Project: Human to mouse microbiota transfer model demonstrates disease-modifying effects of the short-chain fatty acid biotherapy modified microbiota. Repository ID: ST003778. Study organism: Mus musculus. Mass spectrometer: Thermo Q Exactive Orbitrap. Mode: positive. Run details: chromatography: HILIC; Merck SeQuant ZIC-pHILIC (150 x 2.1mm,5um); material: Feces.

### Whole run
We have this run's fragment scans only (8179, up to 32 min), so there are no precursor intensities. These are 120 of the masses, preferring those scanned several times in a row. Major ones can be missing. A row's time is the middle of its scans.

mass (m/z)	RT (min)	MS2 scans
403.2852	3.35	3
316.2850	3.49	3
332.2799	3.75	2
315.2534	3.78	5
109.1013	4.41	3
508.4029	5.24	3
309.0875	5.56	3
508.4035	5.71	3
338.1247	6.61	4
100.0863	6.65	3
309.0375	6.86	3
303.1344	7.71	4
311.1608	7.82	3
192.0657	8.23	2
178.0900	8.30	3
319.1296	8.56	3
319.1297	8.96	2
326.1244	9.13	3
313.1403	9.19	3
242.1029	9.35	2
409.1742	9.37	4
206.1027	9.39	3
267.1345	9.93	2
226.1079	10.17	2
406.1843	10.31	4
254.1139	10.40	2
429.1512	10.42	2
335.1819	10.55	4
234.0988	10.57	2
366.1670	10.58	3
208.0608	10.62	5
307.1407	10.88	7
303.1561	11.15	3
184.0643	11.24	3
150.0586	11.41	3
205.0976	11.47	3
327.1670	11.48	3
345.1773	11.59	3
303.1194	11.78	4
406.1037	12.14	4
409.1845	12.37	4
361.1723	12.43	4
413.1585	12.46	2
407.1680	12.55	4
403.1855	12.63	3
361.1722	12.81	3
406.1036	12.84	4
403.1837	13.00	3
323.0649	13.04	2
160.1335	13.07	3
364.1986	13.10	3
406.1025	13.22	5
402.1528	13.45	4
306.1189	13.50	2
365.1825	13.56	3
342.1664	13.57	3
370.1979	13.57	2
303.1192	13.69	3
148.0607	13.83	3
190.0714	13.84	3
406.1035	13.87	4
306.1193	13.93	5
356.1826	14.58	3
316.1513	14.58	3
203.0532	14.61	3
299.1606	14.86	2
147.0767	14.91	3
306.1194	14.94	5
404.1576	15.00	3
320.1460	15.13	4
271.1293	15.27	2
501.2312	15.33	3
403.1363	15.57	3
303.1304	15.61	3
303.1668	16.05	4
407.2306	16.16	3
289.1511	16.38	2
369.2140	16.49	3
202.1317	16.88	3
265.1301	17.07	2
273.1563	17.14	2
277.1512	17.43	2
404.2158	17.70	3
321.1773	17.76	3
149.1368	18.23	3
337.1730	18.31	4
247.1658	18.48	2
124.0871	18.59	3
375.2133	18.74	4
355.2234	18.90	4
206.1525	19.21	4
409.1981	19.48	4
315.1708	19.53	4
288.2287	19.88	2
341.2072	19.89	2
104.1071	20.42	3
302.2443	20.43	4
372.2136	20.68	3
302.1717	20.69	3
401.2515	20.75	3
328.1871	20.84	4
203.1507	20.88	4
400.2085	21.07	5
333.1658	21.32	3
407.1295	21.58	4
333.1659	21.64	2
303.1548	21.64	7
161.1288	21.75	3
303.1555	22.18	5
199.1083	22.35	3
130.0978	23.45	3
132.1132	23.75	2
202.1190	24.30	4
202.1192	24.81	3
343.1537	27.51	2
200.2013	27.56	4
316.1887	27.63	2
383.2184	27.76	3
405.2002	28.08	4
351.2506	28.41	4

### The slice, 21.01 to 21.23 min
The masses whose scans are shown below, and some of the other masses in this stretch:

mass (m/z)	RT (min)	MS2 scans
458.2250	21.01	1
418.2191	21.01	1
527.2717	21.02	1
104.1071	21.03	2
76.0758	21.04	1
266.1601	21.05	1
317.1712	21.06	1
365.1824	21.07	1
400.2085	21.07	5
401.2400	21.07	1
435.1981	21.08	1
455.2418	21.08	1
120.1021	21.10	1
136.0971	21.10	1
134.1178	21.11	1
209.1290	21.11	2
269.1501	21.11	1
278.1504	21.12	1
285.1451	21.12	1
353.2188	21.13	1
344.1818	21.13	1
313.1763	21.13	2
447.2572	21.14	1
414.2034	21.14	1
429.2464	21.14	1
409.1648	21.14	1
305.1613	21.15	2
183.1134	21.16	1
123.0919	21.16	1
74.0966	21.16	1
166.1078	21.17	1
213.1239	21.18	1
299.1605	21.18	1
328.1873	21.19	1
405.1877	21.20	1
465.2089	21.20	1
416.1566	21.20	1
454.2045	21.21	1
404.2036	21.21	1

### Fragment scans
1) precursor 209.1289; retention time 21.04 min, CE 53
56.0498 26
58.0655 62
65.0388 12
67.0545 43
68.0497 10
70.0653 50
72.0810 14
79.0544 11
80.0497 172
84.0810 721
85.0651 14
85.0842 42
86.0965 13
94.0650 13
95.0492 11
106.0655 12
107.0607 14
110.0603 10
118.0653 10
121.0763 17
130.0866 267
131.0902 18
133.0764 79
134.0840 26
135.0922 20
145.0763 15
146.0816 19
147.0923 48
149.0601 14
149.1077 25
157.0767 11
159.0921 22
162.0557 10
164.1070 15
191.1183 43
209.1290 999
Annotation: Ion formula C11H17N2O2+; adduct and structure open.
Annotated peaks:
- 58.0655: C3H8N+
- 67.0545: C5H7+
- 70.0653: C4H8N+
- 80.0497: C5H6N+
- 84.0810: C5H10N+
- 130.0866: C6H12NO2+ (loss of C5H5N)
- 133.0764: C8H9N2+ (loss of C3H8O2)
- 147.0923: C9H11N2+ (loss of C2H6O2)
- 191.1183: C11H15N2O+ (loss of H2O)
- 209.1290: C11H17N2O2+ (precursor)

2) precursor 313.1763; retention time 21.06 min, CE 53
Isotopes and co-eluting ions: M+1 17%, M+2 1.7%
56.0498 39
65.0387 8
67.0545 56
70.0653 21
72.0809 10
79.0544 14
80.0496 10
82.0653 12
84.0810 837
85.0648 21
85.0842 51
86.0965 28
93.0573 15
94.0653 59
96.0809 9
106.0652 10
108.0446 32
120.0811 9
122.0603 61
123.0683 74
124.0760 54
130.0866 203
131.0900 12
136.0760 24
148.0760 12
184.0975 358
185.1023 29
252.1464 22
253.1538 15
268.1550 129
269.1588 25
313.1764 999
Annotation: Best ion formula, uncertain: C15H25N2O5+.
Annotated peaks:
- 56.0498: C3H6N+
- 67.0545: C5H7+
- 84.0810: C5H10N+
- 94.0653: C6H8N+
- 122.0603: C7H8NO+
- 124.0760: C7H10NO+
- 130.0866: C6H12NO2+
- 184.0975: C9H14NO3+
- 268.1550: C14H22NO4+ (loss of CH3NO)
- 313.1764: C15H25N2O5+ (precursor)

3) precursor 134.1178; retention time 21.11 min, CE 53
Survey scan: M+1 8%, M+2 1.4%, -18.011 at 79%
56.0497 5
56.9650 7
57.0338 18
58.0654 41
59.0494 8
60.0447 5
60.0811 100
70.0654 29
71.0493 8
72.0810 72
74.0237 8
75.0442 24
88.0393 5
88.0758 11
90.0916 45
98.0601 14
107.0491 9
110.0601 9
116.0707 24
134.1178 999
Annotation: Likely 2,3-dihydroxypropyl(trimethyl)azanium, C[N+](C)(C)CC(O)CO (C6H16NO2, [M]+). Likely class: Organonitrogen compounds.
Candidates for C6H16NO2 [M]+, with the chance of each:
- 2,3-dihydroxypropyl(trimethyl)azanium, C[N+](C)(C)CC(O)CO: 0.80
- none of these: 0.20
Annotated peaks:
- 56.0497: C3H6N+
- 57.0338: C3H5O+
- 58.0654: C3H8N+ dimethyliminium
- 59.0494: C3H7O+ (loss of C3H9NO)
- 60.0447: C2H6NO+ (loss of C4H10O)
- 60.0811: C3H10N+ protonated trimethylamine
- 70.0654: C4H8N+
- 71.0493: C4H7O+
- 72.0810: C4H10N+ (loss of C2H6O2)
- 75.0442: C3H7O2+ (loss of C3H9N)
- 88.0758: C4H10NO+ (loss of C2H6O)
- 90.0916: C4H12NO+ (loss of C2H4O)
- 134.1178: C6H16NO2+ (precursor)

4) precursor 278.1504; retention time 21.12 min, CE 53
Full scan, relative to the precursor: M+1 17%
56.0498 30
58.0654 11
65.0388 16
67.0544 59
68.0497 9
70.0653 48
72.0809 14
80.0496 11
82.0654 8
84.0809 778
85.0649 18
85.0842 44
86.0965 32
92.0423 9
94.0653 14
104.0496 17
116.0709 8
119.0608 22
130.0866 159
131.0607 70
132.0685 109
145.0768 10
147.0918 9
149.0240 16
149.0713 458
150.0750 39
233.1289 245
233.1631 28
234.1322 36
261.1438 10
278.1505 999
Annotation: C14H20N3O3+; most likely C14H19N3O3 as [M+H]+. No structure assigned. Likely class: Carboxylic acids and derivatives.
Annotated peaks:
- 67.0544: C5H7+
- 70.0653: C4H8N+
- 84.0809: C5H10N+
- 86.0965: C5H12N+
- 130.0866: C6H12NO2+
- 131.0607: C8H7N2+
- 132.0685: C8H8N2+•
- 149.0713: C8H9N2O+
- 233.1289: C13H17N2O2+ (loss of CH3NO)
- 278.1505: C14H20N3O3+ (precursor)

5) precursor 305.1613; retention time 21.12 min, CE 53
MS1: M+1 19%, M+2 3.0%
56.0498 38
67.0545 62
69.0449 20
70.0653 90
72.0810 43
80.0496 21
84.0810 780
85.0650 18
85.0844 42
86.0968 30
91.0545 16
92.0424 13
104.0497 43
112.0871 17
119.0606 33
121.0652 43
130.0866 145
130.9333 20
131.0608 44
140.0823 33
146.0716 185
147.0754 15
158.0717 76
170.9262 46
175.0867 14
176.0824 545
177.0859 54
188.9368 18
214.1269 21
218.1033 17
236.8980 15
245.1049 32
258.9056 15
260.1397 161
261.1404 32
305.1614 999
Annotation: Best ion formula, uncertain: C15H21N4O3+.
Annotated peaks:
- 56.0498: C3H6N+
- 67.0545: C5H7+
- 70.0653: C4H8N+
- 72.0810: C4H10N+
- 84.0810: C5H10N+
- 104.0497: C7H6N+
- 119.0606: C7H7N2+
- 121.0652: C8H9O+
- 130.0866: C6H12NO2+
- 131.0608: C8H7N2+
- 140.0823: C6H10N3O+
- 146.0716: C8H8N3+
- 158.0717: C9H8N3+
- 176.0824: C9H10N3O+
- 260.1397: C14H18N3O2+ (loss of CH3NO)
- 305.1614: C15H21N4O3+ (precursor)

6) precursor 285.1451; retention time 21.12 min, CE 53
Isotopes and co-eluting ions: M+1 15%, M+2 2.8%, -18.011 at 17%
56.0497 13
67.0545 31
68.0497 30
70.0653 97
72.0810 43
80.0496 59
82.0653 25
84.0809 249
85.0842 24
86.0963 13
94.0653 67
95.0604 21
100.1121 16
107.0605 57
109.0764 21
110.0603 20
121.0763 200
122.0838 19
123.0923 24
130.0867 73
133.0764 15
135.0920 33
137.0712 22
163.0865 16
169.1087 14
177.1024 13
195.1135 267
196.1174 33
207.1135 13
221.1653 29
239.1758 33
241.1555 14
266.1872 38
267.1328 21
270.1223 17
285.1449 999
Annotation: Ion formula C13H21N2O5+; adduct and structure open.
Annotated peaks:
- 56.0497: C3H6N+
- 67.0545: C5H7+
- 68.0497: C4H6N+
- 70.0653: C4H8N+
- 72.0810: C4H10N+
- 80.0496: C5H6N+
- 82.0653: C5H8N+
- 84.0809: C5H10N+
- 86.0963: C5H12N+
- 94.0653: C6H8N+
- 95.0604: C5H7N2+
- 100.1121: C6H14N+
- 107.0605: C6H7N2+
- 109.0764: C6H9N2+
- 110.0603: C6H8NO+
- 121.0763: C7H9N2+
- 123.0923: C7H11N2+
- 130.0867: C6H12NO2+
- 133.0764: C8H9N2+
- 135.0920: C8H11N2+
- 137.0712: C7H9N2O+
- 163.0865: C9H11N2O+
- 177.1024: C10H13N2O+
- 195.1135: C10H15N2O2+ (loss of C3H6O3)
- 207.1135: C11H15N2O2+ (loss of C2H6O3)
- 241.1555: C12H21N2O3+ (loss of CO2)
- 285.1449: C13H21N2O5+ (precursor)

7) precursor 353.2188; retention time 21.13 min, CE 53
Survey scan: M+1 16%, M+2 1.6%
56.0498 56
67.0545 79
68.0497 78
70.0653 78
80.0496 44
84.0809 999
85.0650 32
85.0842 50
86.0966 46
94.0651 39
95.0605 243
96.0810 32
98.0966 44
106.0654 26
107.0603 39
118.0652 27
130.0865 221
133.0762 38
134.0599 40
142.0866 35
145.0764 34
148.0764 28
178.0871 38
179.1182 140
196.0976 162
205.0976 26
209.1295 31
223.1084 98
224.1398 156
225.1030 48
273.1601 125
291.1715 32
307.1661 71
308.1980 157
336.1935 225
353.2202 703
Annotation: Best ion formula, uncertain: C17H29N4O4+.
Annotated peaks:
- 56.0498: C3H6N+
- 67.0545: C5H7+
- 68.0497: C4H6N+
- 70.0653: C4H8N+
- 80.0496: C5H6N+
- 84.0809: C5H10N+
- 86.0966: C5H12N+
- 95.0605: C5H7N2+
- 98.0966: C6H12N+
- 130.0865: C6H12NO2+
- 179.1182: C10H15N2O+
- 196.0976: C10H14NO3+
- 223.1084: C11H15N2O3+
- 224.1398: C11H18N3O2+
- 225.1030: C14H13N2O+
- 273.1601: C16H21N2O2+
- 307.1661: C16H23N2O4+ (loss of CH6N2)
- 308.1980: C16H26N3O3+ (loss of CH3NO)
- 336.1935: C17H26N3O4+ (loss of NH3)
- 353.2202: C17H29N4O4+ (precursor)

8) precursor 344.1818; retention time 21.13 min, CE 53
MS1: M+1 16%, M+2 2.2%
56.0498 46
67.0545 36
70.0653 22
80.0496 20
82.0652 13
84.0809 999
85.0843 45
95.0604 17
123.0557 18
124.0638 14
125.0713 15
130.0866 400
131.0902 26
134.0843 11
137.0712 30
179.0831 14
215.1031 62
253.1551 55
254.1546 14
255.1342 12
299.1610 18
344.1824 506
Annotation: Best ion formula, uncertain: C15H26N3O6+.
Annotated peaks:
- 56.0498: C3H6N+
- 84.0809: C5H10N+
- 130.0866: C6H12NO2+
- 215.1031: C9H15N2O4+
- 253.1551: C13H21N2O3+ (loss of C2H5NO3)
- 344.1824: C15H26N3O6+ (precursor)

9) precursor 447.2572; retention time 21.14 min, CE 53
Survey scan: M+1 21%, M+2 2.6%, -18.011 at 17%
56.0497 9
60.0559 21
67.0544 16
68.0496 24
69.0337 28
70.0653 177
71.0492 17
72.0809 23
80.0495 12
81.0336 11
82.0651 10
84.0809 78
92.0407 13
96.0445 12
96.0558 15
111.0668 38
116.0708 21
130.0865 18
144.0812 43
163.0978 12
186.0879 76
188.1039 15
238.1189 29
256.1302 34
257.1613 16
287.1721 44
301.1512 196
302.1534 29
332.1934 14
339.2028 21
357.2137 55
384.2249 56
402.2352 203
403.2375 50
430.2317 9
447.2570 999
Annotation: Best ion formula, uncertain: C18H35N6O7+. Another ion of the same compound would help confirm this.
Annotated peaks:
- 56.0497: C3H6N+
- 67.0544: C5H7+
- 68.0496: C4H6N+
- 69.0337: C4H5O+
- 70.0653: C4H8N+
- 71.0492: C4H7O+
- 72.0809: C4H10N+
- 80.0495: C5H6N+
- 81.0336: C5H5O+
- 82.0651: C5H8N+
- 84.0809: C5H10N+
- 96.0445: C5H6NO+
- 96.0558: C4H6N3+
- 111.0668: C4H7N4+
- 116.0708: C5H10NO2+
- 130.0865: C6H12NO2+
- 144.0812: C10H10N+
- 163.0978: C8H11N4+
- 186.0879: C7H12N3O3+
- 188.1039: C7H14N3O3+
- 238.1189: C11H16N3O3+
- 256.1302: C11H18N3O4+
- 257.1613: C11H21N4O3+
- 287.1721: C12H23N4O4+
- 301.1512: C12H21N4O5+
- 332.1934: C13H26N5O5+
- 339.2028: C16H27N4O4+
- 357.2137: C16H29N4O5+ (loss of C2H6N2O2)
- 384.2249: C17H30N5O5+ (loss of CH5NO2)
- 402.2352: C17H32N5O6+ (loss of CH3NO)
- 430.2317: C18H32N5O7+ (loss of NH3)
- 447.2570: C18H35N6O7+ (precursor)

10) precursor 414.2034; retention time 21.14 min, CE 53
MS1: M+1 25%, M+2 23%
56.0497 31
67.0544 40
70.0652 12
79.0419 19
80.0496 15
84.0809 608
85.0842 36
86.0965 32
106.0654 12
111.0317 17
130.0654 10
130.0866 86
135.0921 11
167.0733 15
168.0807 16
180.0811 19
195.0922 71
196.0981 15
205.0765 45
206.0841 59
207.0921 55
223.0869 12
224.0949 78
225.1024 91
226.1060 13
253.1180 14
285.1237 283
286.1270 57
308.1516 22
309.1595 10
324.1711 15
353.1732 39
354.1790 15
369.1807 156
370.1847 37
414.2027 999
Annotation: Best ion formula, uncertain: C22H28N3O5+.
Annotated peaks:
- 56.0497: C3H6N+
- 67.0544: C5H7+
- 84.0809: C5H10N+
- 86.0965: C5H12N+
- 130.0866: C6H12NO2+
- 195.0922: C13H11N2+
- 205.0765: C14H9N2+
- 207.0921: C14H11N2+
- 224.0949: C14H12N2O+•
- 225.1024: C14H13N2O+
- 285.1237: C16H17N2O3+
- 369.1807: C21H25N2O4+ (loss of CH3NO)
- 414.2027: C22H28N3O5+ (precursor)

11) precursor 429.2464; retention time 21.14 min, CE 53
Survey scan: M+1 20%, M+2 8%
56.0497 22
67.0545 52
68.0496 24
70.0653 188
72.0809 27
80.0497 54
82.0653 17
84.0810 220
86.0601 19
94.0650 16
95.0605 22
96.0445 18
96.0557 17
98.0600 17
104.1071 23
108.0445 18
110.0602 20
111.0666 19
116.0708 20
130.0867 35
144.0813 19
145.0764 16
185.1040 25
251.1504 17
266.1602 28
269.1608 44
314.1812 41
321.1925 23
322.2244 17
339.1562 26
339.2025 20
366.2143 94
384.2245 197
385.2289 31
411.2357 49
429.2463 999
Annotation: [M+H]+ of C18H32N6O6; best candidate, uncertain: Glucosepane, NC(CCCCN1CC(O)C(O)CC2NC(=NCCCC(N)C(=O)O)N=C21)C(=O)O.
Candidates for C18H32N6O6 [M+H]+, with the chance of each:
- Glucosepane, NC(CCCCN1CC(O)C(O)CC2NC(=NCCCC(N)C(=O)O)N=C21)C(=O)O: 0.55
- none of these: 0.45
Annotated peaks:
- 56.0497: C3H6N+
- 67.0545: C5H7+
- 68.0496: C4H6N+
- 70.0653: C4H8N+
- 72.0809: C4H10N+
- 80.0497: C5H6N+
- 82.0653: C5H8N+
- 84.0810: C5H10N+
- 86.0601: C4H8NO+
- 94.0650: C6H8N+
- 95.0605: C5H7N2+
- 96.0445: C5H6NO+
- 96.0557: C4H6N3+
- 98.0600: C5H8NO+
- 104.1071: C5H14NO+
- 108.0445: C6H6NO+
- 110.0602: C6H8NO+
- 111.0666: C4H7N4+
- 116.0708: C5H10NO2+
- 130.0867: C6H12NO2+
- 144.0813: C10H10N+
- 145.0764: C9H9N2+
- 185.1040: C7H13N4O2+
- 251.1504: C12H19N4O2+
- 266.1602: C11H24NO6+
- 269.1608: C12H21N4O3+
- 321.1925: C16H25N4O3+
- 322.2244: C16H28N5O2+
- 339.1562: C16H23N2O6+ (loss of C2H10N4)
- 339.2025: C16H27N4O4+ (loss of C2H6N2O2)
- 366.2143: C17H28N5O4+ (loss of CH5NO2)
- 384.2245: C17H30N5O5+ (loss of CH3NO)
- 411.2357: C18H31N6O5+ (loss of H2O)
- 429.2463: C18H33N6O6+ (precursor)

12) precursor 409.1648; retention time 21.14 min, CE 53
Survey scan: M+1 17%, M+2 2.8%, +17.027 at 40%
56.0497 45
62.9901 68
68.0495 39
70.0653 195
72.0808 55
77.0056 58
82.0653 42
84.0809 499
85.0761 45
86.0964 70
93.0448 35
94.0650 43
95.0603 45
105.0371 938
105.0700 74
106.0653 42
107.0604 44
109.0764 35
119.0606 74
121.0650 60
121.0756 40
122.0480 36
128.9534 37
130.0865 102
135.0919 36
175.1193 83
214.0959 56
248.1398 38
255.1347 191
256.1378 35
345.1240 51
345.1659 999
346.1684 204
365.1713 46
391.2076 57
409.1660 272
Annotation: Formula candidates: C16H29N2O8S+, score 0.78. The first would be C16H28N2O8S as [M+H]+. Assuming C16H29N2O8S+: assigned product ions: 345.1659 C15H25N2O7+, 255.1347 C12H19N2O4+, 130.0865 C6H12NO2+, 121.0756 C7H9N2+, 121.0650 C8H9O+, 119.0606 C7H7N2+, 107.0604 C6H7N2+, 106.0653 C7H8N+, 105.0700 C8H9+, 105.0371 C4H9OS+, 95.0603 C5H7N2+, 94.0650 C6H8N+, 86.0964 C5H12N+, 85.0761 C4H9N2+, 84.0809 C5H10N+, 82.0653 C5H8N+, 77.0056 C2H5OS+, 72.0808 C4H10N+, 70.0653 C4H8N+, 62.9901 CH3OS+, 56.0497 C3H6N+. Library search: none.

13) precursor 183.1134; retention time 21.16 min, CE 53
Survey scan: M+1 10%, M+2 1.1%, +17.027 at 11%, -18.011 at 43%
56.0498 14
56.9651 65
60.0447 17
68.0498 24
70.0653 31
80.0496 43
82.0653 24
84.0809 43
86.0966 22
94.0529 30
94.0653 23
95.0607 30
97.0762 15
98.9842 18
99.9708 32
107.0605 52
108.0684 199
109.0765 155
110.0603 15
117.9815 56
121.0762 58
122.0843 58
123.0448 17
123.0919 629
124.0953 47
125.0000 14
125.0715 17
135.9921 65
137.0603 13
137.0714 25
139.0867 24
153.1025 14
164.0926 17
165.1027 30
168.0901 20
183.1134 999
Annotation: Best ion formula, uncertain: C9H15N2O2+.
Annotated peaks:
- 70.0653: C4H8N+
- 80.0496: C5H6N+
- 84.0809: C5H10N+ (loss of C4H5NO2)
- 95.0607: C5H7N2+ (loss of C4H8O2)
- 107.0605: C6H7N2+ (loss of C3H8O2)
- 108.0684: C6H8N2+•
- 109.0765: C6H9N2+ (loss of C3H6O2)
- 121.0762: C7H9N2+ (loss of C2H6O2)
- 123.0919: C7H11N2+ (loss of C2H4O2)
- 165.1027: C9H13N2O+ (loss of H2O)
- 183.1134: C9H15N2O2+ (precursor)

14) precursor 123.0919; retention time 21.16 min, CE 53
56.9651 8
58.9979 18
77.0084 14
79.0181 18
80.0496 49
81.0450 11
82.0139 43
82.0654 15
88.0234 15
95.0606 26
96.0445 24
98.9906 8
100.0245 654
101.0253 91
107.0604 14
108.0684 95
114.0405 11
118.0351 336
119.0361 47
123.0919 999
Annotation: Ion formula C7H11N2+; adduct and structure open. May be an in-source fragment. The spectrum may be mixed.

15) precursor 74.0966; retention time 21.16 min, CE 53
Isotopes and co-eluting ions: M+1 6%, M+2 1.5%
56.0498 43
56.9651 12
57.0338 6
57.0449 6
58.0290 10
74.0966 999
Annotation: Ion formula C4H12N+; adduct and structure open.

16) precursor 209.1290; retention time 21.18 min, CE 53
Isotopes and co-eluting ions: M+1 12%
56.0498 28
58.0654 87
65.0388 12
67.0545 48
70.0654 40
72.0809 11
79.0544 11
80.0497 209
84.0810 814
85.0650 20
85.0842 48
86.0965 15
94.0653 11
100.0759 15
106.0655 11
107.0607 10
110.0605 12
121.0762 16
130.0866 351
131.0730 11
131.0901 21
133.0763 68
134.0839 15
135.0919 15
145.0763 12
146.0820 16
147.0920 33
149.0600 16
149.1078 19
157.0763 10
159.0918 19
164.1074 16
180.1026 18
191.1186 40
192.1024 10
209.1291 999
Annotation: Ion formula C11H17N2O2+; adduct and structure open. Likely class: Carboxylic acids and derivatives.
Annotated peaks:
- 58.0654: C3H8N+
- 67.0545: C5H7+
- 70.0654: C4H8N+
- 80.0497: C5H6N+
- 84.0810: C5H10N+
- 130.0866: C6H12NO2+ (loss of C5H5N)
- 133.0763: C8H9N2+ (loss of C3H8O2)
- 147.0920: C9H11N2+ (loss of C2H6O2)
- 191.1186: C11H15N2O+ (loss of H2O)
- 209.1291: C11H17N2O2+ (precursor)

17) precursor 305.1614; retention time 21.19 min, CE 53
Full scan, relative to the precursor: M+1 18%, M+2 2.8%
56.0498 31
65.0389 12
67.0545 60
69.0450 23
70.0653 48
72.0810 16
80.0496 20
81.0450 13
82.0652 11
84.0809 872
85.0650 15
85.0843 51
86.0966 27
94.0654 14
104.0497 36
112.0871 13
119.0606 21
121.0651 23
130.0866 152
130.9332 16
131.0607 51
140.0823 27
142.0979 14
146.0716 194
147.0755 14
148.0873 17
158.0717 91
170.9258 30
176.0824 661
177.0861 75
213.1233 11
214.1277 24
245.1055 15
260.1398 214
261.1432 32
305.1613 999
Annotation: Best ion formula, uncertain: C15H21N4O3+.
Annotated peaks:
- 67.0545: C5H7+
- 70.0653: C4H8N+
- 84.0809: C5H10N+
- 104.0497: C7H6N+
- 130.0866: C6H12NO2+
- 131.0607: C8H7N2+
- 146.0716: C8H8N3+
- 158.0717: C9H8N3+
- 176.0824: C9H10N3O+
- 260.1398: C14H18N3O2+ (loss of CH3NO)
- 305.1613: C15H21N4O3+ (precursor)

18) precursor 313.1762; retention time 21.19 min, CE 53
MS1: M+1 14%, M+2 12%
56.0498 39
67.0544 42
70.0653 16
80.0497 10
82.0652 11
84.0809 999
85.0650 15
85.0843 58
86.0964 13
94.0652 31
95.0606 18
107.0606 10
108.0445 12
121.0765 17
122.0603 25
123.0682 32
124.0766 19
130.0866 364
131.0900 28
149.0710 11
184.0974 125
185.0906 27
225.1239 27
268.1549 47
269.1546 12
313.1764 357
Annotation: Best ion formula, uncertain: C15H25N2O5+. Likely class: Carboxylic acids and derivatives.
Annotated peaks:
- 67.0544: C5H7+
- 84.0809: C5H10N+
- 130.0866: C6H12NO2+
- 184.0974: C9H14NO3+
- 268.1549: C14H22NO4+ (loss of CH3NO)
- 313.1764: C15H25N2O5+ (precursor)

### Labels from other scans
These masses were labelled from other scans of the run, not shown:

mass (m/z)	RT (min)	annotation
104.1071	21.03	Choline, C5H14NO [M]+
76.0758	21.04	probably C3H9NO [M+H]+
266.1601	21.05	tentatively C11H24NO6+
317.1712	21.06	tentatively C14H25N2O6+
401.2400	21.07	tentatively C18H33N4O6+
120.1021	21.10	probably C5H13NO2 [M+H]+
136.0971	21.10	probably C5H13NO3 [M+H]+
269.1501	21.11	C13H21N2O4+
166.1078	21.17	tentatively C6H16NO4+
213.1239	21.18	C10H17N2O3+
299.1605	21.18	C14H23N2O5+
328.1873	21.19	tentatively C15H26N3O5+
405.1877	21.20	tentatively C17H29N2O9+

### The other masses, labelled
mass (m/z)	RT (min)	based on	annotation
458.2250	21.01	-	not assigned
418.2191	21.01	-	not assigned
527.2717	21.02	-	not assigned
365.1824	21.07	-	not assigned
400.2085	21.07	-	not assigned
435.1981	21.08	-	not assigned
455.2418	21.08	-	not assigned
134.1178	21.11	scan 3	likely 2,3-dihydroxypropyl(trimethyl)azanium, C6H16NO2 [M]+
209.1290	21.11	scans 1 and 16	C11H17N2O2+
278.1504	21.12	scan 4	probably C14H19N3O3 [M+H]+
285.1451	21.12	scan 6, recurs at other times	C13H21N2O5+ (perhaps background, or a peak's tail)
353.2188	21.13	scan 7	tentatively C17H29N4O4+
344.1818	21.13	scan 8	tentatively C15H26N3O6+
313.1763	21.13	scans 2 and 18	tentatively C15H25N2O5+
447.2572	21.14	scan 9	tentatively C18H35N6O7+
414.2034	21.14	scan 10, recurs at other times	tentatively C22H28N3O5+ (perhaps background, or a peak's tail)
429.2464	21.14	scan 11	tentatively Glucosepane, C18H32N6O6 [M+H]+
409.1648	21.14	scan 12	not assigned
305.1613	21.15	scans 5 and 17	tentatively C15H21N4O3+
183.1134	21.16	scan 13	tentatively C9H15N2O2+
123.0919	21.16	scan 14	probably C7H11N2+ (the spectrum may be mixed)
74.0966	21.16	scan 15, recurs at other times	probably C4H12N+ (perhaps background, or a peak's tail)
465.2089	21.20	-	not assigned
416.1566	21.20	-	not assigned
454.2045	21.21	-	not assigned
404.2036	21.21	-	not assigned